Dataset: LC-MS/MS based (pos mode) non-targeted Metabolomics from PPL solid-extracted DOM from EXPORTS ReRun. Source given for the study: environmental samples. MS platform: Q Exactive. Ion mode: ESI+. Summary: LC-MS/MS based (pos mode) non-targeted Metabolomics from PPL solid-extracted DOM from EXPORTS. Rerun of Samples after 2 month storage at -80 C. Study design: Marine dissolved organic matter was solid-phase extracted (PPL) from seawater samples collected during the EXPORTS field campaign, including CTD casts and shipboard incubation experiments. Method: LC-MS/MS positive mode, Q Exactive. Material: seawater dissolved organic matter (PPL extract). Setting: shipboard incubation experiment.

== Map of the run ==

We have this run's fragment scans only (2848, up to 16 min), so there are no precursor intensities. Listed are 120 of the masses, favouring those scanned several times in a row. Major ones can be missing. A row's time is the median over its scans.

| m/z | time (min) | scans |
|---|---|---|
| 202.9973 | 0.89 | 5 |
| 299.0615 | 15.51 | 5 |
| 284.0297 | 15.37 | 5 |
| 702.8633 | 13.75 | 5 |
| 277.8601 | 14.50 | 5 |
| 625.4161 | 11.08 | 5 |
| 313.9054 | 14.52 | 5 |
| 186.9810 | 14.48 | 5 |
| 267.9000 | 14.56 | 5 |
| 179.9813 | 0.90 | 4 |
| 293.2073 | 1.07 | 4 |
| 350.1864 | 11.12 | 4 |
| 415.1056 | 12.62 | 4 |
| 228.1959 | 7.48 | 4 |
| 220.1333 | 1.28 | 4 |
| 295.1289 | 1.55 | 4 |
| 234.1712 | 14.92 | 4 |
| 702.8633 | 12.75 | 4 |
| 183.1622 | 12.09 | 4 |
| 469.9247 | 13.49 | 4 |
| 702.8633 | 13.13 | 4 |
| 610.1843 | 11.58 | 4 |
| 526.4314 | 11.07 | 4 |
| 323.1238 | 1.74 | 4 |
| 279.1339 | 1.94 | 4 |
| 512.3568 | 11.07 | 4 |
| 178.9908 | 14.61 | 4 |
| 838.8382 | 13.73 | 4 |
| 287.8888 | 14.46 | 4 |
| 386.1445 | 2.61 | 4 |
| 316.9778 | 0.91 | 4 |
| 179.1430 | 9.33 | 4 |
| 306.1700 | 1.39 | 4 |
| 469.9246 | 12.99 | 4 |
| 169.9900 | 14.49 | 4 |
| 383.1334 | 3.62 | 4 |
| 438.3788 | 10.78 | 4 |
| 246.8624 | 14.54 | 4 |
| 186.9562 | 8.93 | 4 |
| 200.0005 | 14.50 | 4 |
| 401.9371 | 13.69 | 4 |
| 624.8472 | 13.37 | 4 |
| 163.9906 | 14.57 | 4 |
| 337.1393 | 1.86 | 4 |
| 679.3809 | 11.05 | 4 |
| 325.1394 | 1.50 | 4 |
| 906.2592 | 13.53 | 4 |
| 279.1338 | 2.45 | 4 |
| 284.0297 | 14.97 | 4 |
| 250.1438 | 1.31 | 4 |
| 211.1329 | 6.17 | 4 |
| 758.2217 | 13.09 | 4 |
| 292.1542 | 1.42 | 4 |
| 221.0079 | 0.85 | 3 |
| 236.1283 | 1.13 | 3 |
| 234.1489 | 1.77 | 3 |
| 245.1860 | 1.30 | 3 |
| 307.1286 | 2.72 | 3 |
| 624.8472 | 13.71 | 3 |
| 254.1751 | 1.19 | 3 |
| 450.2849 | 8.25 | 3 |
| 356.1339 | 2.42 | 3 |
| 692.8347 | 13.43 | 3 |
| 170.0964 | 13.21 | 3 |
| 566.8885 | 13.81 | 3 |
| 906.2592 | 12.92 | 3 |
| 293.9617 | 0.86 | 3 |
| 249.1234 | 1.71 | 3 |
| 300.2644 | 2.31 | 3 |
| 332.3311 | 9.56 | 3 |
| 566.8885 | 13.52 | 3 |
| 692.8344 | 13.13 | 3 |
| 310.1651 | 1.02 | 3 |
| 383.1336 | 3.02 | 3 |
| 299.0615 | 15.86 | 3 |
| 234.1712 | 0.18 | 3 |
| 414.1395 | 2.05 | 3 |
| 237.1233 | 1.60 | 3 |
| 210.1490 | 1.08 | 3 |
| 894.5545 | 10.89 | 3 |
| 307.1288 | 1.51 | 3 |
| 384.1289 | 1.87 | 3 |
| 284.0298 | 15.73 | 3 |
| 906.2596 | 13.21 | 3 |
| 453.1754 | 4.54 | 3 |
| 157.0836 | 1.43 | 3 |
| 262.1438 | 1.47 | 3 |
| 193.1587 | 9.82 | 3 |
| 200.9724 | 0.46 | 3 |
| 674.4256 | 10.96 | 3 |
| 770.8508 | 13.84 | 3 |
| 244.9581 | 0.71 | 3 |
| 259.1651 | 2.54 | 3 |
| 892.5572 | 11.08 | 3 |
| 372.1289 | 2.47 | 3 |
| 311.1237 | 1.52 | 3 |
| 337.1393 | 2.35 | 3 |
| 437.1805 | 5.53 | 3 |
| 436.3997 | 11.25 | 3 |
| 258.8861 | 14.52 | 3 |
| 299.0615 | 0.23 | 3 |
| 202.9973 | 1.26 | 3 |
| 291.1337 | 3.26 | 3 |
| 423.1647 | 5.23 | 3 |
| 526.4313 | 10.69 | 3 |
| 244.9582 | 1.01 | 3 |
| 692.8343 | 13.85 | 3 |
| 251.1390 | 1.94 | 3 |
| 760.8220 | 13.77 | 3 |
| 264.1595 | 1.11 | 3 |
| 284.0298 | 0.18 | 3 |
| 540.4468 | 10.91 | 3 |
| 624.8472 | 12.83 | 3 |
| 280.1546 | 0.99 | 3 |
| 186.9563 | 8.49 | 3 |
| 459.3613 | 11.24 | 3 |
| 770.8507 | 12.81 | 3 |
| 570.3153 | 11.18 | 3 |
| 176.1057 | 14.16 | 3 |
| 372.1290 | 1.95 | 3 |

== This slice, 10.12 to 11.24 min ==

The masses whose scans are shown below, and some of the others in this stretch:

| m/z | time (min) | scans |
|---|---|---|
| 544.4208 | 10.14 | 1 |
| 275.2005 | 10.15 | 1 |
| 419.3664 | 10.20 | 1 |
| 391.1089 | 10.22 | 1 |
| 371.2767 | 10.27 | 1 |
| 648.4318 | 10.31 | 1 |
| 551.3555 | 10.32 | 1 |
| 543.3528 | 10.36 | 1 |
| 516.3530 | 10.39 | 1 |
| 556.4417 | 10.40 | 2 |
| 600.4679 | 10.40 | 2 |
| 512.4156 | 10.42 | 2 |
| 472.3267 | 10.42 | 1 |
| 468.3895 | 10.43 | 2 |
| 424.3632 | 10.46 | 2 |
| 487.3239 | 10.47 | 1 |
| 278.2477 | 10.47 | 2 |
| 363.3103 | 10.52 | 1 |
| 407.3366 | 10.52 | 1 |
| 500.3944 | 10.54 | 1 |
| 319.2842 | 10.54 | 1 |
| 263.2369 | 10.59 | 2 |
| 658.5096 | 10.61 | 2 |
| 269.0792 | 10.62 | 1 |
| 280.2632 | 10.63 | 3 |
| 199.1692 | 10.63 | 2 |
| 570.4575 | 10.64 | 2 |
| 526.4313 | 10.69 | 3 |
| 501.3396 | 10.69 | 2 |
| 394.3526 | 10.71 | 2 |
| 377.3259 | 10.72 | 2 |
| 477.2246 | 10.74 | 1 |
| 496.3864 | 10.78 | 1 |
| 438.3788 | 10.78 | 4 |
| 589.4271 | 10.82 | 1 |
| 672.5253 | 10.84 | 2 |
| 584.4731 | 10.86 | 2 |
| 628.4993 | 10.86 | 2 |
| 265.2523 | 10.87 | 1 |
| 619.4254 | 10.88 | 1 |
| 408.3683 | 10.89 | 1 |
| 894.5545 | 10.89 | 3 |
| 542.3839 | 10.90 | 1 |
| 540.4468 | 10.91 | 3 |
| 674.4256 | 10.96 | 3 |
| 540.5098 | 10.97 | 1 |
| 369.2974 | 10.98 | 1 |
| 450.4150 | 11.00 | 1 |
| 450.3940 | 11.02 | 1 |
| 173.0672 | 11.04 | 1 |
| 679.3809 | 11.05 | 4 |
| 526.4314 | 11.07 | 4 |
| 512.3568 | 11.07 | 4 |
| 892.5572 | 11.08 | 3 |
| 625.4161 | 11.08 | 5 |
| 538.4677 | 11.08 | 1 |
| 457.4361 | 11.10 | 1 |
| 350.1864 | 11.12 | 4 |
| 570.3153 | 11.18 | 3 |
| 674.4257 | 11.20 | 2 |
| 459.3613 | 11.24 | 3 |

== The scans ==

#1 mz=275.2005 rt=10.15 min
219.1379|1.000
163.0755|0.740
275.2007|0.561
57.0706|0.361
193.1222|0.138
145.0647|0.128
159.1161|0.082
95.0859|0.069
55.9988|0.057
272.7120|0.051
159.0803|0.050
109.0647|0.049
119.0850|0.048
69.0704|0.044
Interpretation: C18H27O2+; most likely C18H26O2 as [M+H]+. No structure assigned.
Peaks:
- 57.0706 C4H9+
- 69.0704 C5H9+
- 95.0859 C7H11+
- 109.0647 C7H9O+
- 119.0850 C9H11+
- 145.0647 C10H9O+
- 159.0803 C11H11O+
- 163.0755 C10H11O2+
- 193.1222 C12H17O2+
- 219.1379 C14H19O2+
- 275.2007 C18H27O2+ precursor
Candidates for C18H26O2 [M+H]+, with the chance of each:
- 4-(3,5-ditert-butyl-4-hydroxyphenyl)but-3-en-2-one, CC(=O)C=Cc1cc(C(C)(C)C)c(O)c(C(C)(C)C)c1: 0.20
- 3-(3,5-ditert-butyl-4-hydroxyphenyl)-2-methylprop-2-enal, CC(C=O)=Cc1cc(C(C)(C)C)c(O)c(C(C)(C)C)c1: 0.15
- none of these: 0.65

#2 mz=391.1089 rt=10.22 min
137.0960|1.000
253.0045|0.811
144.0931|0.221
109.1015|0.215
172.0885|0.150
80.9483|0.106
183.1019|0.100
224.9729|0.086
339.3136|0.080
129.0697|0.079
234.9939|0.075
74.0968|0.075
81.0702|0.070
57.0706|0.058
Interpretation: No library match. No confident formula. Low-mass fragments fit 137.0960 C9H13O+, 129.0697 C10H9+, 109.1015 C8H13+, 81.0702 C6H9+, 74.0968 C4H12N+.

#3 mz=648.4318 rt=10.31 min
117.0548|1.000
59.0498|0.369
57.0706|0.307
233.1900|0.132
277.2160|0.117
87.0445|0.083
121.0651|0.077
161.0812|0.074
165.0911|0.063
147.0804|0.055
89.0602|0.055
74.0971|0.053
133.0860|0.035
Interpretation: C33H62NO11+; most likely C33H58O11 as [M+NH4]+. No structure assigned.
Peaks:
- 57.0706 C4H9+
- 59.0498 C3H7O+
- 87.0445 C4H7O2+
- 89.0602 C4H9O2+
- 117.0548 C5H9O3+
- 121.0651 C8H9O+
- 147.0804 C10H11O+
- 161.0812 C7H13O4+
- 165.0911 C10H13O2+
- 233.1900 C16H25O+
- 277.2160 C18H29O2+
Candidates for C33H58O11 [M+NH4]+, with the chance of each:
- COC(=O)COCCOCCOCCOCCOCCOCCOCCOCCOc1ccc(C(C)(C)CC(C)(C)C)cc1 (in silico): 0.19
- CCCCCCCCc1ccc(OCCOCCOCCOCCOCCOCCOCCOCCOCC(=O)OC)cc1: 0.04
- none of these: 0.77

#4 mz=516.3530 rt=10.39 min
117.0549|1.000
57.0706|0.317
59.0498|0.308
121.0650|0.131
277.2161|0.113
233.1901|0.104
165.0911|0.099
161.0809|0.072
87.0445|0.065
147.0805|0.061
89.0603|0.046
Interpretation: C27H50NO8+; most likely C27H46O8 as [M+NH4]+. No structure assigned.
Peaks:
- 57.0706 C4H9+
- 59.0498 C3H7O+
- 87.0445 C4H7O2+
- 117.0549 C5H9O3+
- 121.0650 C8H9O+
- 147.0805 C10H11O+
- 161.0809 C7H13O4+
- 165.0911 C10H13O2+
- 233.1901 C16H25O+
- 277.2161 C18H29O2+
Candidates for C27H46O8 [M+NH4]+, with the chance of each:
- COC(=O)COCCOCCOCCOCCOCCOc1ccc(C(C)(C)CC(C)(C)C)cc1 (in silico): 0.23
- none of these: 0.77

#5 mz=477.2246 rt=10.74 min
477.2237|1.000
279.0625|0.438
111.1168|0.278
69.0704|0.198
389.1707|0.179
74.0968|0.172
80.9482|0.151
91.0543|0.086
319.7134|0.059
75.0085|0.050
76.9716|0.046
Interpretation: [M+Na]+ of C27H34O6; a weak lead is CC(C)C(=O)OCC(C)(C)C(OC(=O)c1ccccc1C(=O)OCc1ccccc1)C(C)C or something close to it. Likely class: Benzene and substituted derivatives.
Peaks:
- 69.0704 C5H9+
- 75.0085 C2H3O3+
- 91.0543 C7H7+
- 111.1168 C8H15+
- 279.0625 C15H12NaO4+
- 477.2237 C27H34NaO6+ precursor

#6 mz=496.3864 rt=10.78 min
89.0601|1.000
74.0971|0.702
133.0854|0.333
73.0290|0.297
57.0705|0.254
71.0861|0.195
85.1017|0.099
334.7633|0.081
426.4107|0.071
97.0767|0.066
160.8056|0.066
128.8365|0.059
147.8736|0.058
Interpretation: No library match. No confident formula. Low-mass fragments fit 97.0767 C5H9N2+, 89.0601 C4H9O2+, 85.1017 C6H13+, 73.0290 C3H5O2+.

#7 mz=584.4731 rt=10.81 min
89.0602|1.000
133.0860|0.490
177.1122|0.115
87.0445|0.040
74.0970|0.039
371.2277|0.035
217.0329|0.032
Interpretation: [M+NH4]+ of C30H62O9; a weak lead is CCCCCCCCCCCCCCOCCOCCOCCOCCOCCOCCOCCOCCO or something close to it.
Peaks:
- 87.0445 C4H7O2+
- 89.0602 C4H9O2+
- 133.0860 C6H13O3+
- 177.1122 C8H17O4+

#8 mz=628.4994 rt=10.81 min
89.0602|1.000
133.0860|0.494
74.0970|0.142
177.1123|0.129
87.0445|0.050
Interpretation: [M+NH4]+ of C32H66O10; a weak lead is CCCCCCCCCCCCCCOCCOCCOCCOCCOCCOCCOCCOCCOCCO or something close to it.
Peaks:
- 87.0445 C4H7O2+
- 89.0602 C4H9O2+
- 133.0860 C6H13O3+
- 177.1123 C8H17O4+

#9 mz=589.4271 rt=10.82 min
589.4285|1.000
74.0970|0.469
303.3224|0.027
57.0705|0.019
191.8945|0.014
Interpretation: Elutes with scan 7, and together they fit one molecule, C30H62O9, as [M+NH4]+ there and [M+Na]+ here. So this ion is probably C30H62NaO9+.

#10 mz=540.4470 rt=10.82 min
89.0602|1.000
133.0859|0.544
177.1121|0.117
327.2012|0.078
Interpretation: [M+NH4]+ of C28H58O8; a weak lead is CCCCCCCCCCCCCCOCCOCCOCCOCCOCCOCCOCCO or something close to it.
Peaks:
- 327.2012 C14H31O8+

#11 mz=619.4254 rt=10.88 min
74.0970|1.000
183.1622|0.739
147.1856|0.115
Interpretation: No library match. Tentative formulas, best first: C42H55N2O2+ 0.44. Low-mass fragments fit 74.0970 C4H12N+.

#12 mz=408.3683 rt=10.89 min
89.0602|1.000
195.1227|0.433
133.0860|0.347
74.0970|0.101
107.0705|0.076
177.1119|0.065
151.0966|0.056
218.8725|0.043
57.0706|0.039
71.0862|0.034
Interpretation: [M+NH4]+ of C22H46O5; a weak lead is 2-[2-[2-(2-tetradecoxyethoxy)ethoxy]ethoxy]ethanol, CCCCCCCCCCCCCCOCCOCCOCCOCCO or something close to it.
Peaks:
- 107.0705 C4H11O3+
- 151.0966 C6H15O4+
- 195.1227 C8H19O5+

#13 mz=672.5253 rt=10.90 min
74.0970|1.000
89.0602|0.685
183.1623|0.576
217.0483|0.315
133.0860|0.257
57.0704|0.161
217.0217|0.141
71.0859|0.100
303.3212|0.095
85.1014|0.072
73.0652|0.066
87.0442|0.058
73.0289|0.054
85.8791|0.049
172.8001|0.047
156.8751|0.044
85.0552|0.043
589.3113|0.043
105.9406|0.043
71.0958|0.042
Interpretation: Tentative composition C34H74NO11+.
Peaks:
- 57.0704 C4H9+
- 71.0859 C5H11+
- 73.0289 C3H5O2+
- 73.0652 C4H9O+
- 85.1014 C6H13+
- 87.0442 C4H7O2+
- 89.0602 C4H9O2+
- 133.0860 C6H13O3+

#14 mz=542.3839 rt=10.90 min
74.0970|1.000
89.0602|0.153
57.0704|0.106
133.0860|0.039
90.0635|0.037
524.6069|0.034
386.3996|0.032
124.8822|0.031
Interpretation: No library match. Tentative formulas, best first: C33H52NO5+ 0.86. If C33H52NO5+: peaks explained: 74.0970 C4H12N+, 57.0704 C4H9+.

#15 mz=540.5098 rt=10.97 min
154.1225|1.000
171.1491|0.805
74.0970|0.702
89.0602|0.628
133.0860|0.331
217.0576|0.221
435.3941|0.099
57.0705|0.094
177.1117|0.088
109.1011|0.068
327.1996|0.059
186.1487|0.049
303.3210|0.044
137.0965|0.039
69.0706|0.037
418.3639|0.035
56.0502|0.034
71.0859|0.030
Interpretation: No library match. No confident formula. Low-mass fragments fit 171.1491 C9H19N2O+, 154.1225 C9H16NO+, 133.0860 C6H13O3+, 109.1011 C8H13+, 89.0602 C4H9O2+, 74.0970 C4H12N+.

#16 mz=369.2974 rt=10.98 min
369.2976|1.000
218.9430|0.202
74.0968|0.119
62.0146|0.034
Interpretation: Ion formula C20H42NaO4+; adduct and structure open. Another ion of the same compound would help confirm this.

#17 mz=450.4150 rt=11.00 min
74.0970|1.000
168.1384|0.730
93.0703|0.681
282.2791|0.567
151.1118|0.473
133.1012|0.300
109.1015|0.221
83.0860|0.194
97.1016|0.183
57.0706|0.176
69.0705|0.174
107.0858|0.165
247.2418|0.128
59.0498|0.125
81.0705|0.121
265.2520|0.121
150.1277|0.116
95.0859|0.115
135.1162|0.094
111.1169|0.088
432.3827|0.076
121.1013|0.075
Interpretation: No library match. No confident formula. Low-mass fragments fit 168.1384 C10H18NO+, 151.1118 C10H15O+, 150.1277 C10H16N+, 133.1012 C10H13+, 121.1013 C9H13+, 111.1169 C8H15+, 109.1015 C8H13+, 107.0858 C8H11+, 97.1016 C7H13+, 95.0859 C7H11+, 93.0703 C7H9+, 83.0860 C6H11+, 81.0705 C6H9+, 74.0970 C4H12N+.

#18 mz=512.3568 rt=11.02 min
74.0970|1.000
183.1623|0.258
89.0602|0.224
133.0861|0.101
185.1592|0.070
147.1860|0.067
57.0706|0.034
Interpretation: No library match. Tentative formulas, best first: C28H50NO7+ 0.22. Low-mass fragments fit 133.0861 C6H13O3+, 89.0602 C4H9O2+, 74.0970 C4H12N+.

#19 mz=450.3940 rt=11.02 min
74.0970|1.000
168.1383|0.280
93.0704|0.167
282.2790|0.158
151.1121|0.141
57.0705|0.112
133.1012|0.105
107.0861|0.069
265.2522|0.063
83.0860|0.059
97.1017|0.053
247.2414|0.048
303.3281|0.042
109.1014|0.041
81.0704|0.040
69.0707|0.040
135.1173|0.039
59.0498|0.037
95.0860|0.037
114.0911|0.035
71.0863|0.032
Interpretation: Tentative composition C28H52NO3+.
Peaks:
- 57.0705 C4H9+
- 74.0970 C4H12N+
- 83.0860 C6H11+
- 93.0704 C7H9+
- 97.1017 C7H13+
- 107.0861 C8H11+
- 109.1014 C8H13+
- 133.1012 C10H13+
- 151.1121 C10H15O+
- 168.1383 C10H18NO+
- 265.2522 C18H33O+
- 282.2790 C18H36NO+

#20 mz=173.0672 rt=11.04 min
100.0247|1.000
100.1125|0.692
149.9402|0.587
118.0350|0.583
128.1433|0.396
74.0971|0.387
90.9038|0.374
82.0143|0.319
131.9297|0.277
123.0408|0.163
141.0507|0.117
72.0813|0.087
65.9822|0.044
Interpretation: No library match. No confident formula.

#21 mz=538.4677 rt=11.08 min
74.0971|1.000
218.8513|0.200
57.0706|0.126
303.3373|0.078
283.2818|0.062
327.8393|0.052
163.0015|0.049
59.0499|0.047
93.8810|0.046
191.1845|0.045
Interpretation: Tentative composition C29H64NO7+. A better scan would help confirm this.
Peaks:
- 57.0706 C4H9+
- 59.0499 C3H7O+

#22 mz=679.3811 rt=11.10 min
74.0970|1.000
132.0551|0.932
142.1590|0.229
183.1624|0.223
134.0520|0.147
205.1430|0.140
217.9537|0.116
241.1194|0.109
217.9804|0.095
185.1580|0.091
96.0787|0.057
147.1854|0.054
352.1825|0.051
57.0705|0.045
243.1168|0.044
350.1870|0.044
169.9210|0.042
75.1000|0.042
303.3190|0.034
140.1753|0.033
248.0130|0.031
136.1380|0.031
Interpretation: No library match. No confident formula. Low-mass fragments fit 142.1590 C9H20N+, 74.0970 C4H12N+.

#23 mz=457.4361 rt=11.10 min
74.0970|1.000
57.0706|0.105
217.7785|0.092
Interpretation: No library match. Tentative formulas, best first: C27H57N2O3+ 0.33. Low-mass fragments fit 74.0970 C4H12N+.

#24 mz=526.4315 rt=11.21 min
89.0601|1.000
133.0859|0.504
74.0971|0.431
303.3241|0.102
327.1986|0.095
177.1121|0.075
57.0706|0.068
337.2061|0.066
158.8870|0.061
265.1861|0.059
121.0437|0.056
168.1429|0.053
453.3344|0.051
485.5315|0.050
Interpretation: Tentative composition C27H60NO8+.
Peaks:
- 57.0706 C4H9+

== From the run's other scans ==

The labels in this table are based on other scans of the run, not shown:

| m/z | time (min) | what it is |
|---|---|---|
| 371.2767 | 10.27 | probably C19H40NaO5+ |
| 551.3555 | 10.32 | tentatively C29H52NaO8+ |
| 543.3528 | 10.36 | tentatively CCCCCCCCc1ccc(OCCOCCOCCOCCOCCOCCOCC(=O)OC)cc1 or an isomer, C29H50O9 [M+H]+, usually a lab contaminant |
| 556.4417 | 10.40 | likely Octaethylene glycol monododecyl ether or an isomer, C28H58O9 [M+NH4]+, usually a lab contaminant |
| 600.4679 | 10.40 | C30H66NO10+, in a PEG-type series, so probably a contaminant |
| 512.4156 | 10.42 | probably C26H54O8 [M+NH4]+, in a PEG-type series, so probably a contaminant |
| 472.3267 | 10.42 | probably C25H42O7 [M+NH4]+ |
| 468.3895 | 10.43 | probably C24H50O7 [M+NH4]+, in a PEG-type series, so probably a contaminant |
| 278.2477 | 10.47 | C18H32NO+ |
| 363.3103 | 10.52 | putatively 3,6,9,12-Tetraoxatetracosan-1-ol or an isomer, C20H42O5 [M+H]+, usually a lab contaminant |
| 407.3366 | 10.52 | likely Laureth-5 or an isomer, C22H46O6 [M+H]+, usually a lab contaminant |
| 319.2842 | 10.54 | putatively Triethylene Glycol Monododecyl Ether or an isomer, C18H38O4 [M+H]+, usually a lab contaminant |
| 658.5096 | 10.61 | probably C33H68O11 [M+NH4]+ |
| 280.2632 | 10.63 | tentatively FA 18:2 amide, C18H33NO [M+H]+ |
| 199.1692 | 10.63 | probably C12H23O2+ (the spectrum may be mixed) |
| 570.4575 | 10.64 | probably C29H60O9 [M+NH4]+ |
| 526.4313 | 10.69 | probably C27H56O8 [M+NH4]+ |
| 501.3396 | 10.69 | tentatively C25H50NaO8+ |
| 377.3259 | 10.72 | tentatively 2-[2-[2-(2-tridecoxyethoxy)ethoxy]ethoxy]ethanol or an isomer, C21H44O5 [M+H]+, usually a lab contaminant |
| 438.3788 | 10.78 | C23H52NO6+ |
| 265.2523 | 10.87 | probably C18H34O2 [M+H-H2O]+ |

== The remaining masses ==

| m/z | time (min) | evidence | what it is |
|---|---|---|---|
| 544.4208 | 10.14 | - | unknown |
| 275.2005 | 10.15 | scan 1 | probably C18H26O2 [M+H]+ |
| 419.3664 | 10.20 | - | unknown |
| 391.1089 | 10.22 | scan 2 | unknown |
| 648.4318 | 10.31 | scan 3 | probably C33H58O11 [M+NH4]+ |
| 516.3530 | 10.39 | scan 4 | probably C27H46O8 [M+NH4]+ |
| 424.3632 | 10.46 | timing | probably [M+NH4]+ of the molecule that gives 407.3366 (likely Laureth-5 or an isomer), usually a lab contaminant |
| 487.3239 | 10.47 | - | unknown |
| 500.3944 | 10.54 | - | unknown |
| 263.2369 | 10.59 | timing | probably [M+H-NH3]+ of the molecule that gives 280.2632 (tentatively FA 18:2 amide) |
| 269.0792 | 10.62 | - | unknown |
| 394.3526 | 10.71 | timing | probably [M+NH4]+ of the molecule that gives 377.3259 (C21H44O5), usually a lab contaminant |
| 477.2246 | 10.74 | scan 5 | tentatively CC(C)C(=O)OCC(C)(C)C(OC(=O)c1ccccc1C(=O)OCc1ccccc1)C(C)C or an isomer, C27H34O6 [M+Na]+, usually a lab contaminant |
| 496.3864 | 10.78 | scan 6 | unknown |
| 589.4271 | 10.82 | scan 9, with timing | probably [M+Na]+ of the molecule that gives 584.4731 (tentatively CCCCCCCCCCCCCCOCCOCCOCCOCCOCCOCCOCCOCCO or an isomer), usually a lab contaminant |
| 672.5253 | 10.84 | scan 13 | tentatively C34H74NO11+, in a PEG-type series, so probably a contaminant |
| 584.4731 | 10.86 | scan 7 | tentatively CCCCCCCCCCCCCCOCCOCCOCCOCCOCCOCCOCCOCCO or an isomer, C30H62O9 [M+NH4]+, usually a lab contaminant |
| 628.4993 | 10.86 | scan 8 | tentatively CCCCCCCCCCCCCCOCCOCCOCCOCCOCCOCCOCCOCCOCCO or an isomer, C32H66O10 [M+NH4]+, usually a lab contaminant |
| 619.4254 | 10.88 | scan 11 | unknown |
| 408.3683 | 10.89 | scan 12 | tentatively 2-[2-[2-(2-tetradecoxyethoxy)ethoxy]ethoxy]ethanol or an isomer, C22H46O5 [M+NH4]+, usually a lab contaminant |
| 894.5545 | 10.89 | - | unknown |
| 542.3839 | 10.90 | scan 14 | unknown |
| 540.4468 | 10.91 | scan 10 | tentatively CCCCCCCCCCCCCCOCCOCCOCCOCCOCCOCCOCCO or an isomer, C28H58O8 [M+NH4]+, usually a lab contaminant |
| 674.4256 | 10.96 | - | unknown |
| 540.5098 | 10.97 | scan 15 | unknown |
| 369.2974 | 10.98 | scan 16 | probably C20H42NaO4+ |
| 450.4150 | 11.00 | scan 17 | unknown |
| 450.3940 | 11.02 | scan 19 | tentatively C28H52NO3+ |
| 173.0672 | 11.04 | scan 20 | unknown |
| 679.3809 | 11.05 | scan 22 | unknown |
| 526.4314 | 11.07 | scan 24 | tentatively C27H60NO8+ |
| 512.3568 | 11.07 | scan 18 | unknown |
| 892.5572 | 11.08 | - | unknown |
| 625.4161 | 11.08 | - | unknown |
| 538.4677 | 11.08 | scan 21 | tentatively C29H64NO7+ |
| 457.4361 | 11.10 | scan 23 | unknown |
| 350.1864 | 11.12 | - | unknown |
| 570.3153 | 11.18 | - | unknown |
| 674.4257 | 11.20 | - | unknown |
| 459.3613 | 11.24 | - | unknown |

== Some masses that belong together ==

- At 10.52 min, 2 masses probably come from one molecule, likely Laureth-5 or an isomer (C22H46O6), usually a lab contaminant: 407.3366 [M+H]+ and 424.3632 [M+NH4]+.
- At 10.63 min, 2 masses probably come from one molecule, tentatively FA 18:2 amide (C18H33NO): 280.2632 [M+H]+ and 263.2369 [M+H-NH3]+.
- At 10.72 min, 2 masses probably come from one molecule, tentatively 2-[2-[2-(2-tridecoxyethoxy)ethoxy]ethoxy]ethanol or an isomer (C21H44O5), usually a lab contaminant: 377.3259 [M+H]+ and 394.3526 [M+NH4]+.
- At 10.86 min, 2 masses probably come from one molecule, tentatively CCCCCCCCCCCCCCOCCOCCOCCOCCOCCOCCOCCOCCO or an isomer (C30H62O9), usually a lab contaminant: 584.4731 [M+NH4]+ and 589.4271 [M+Na]+.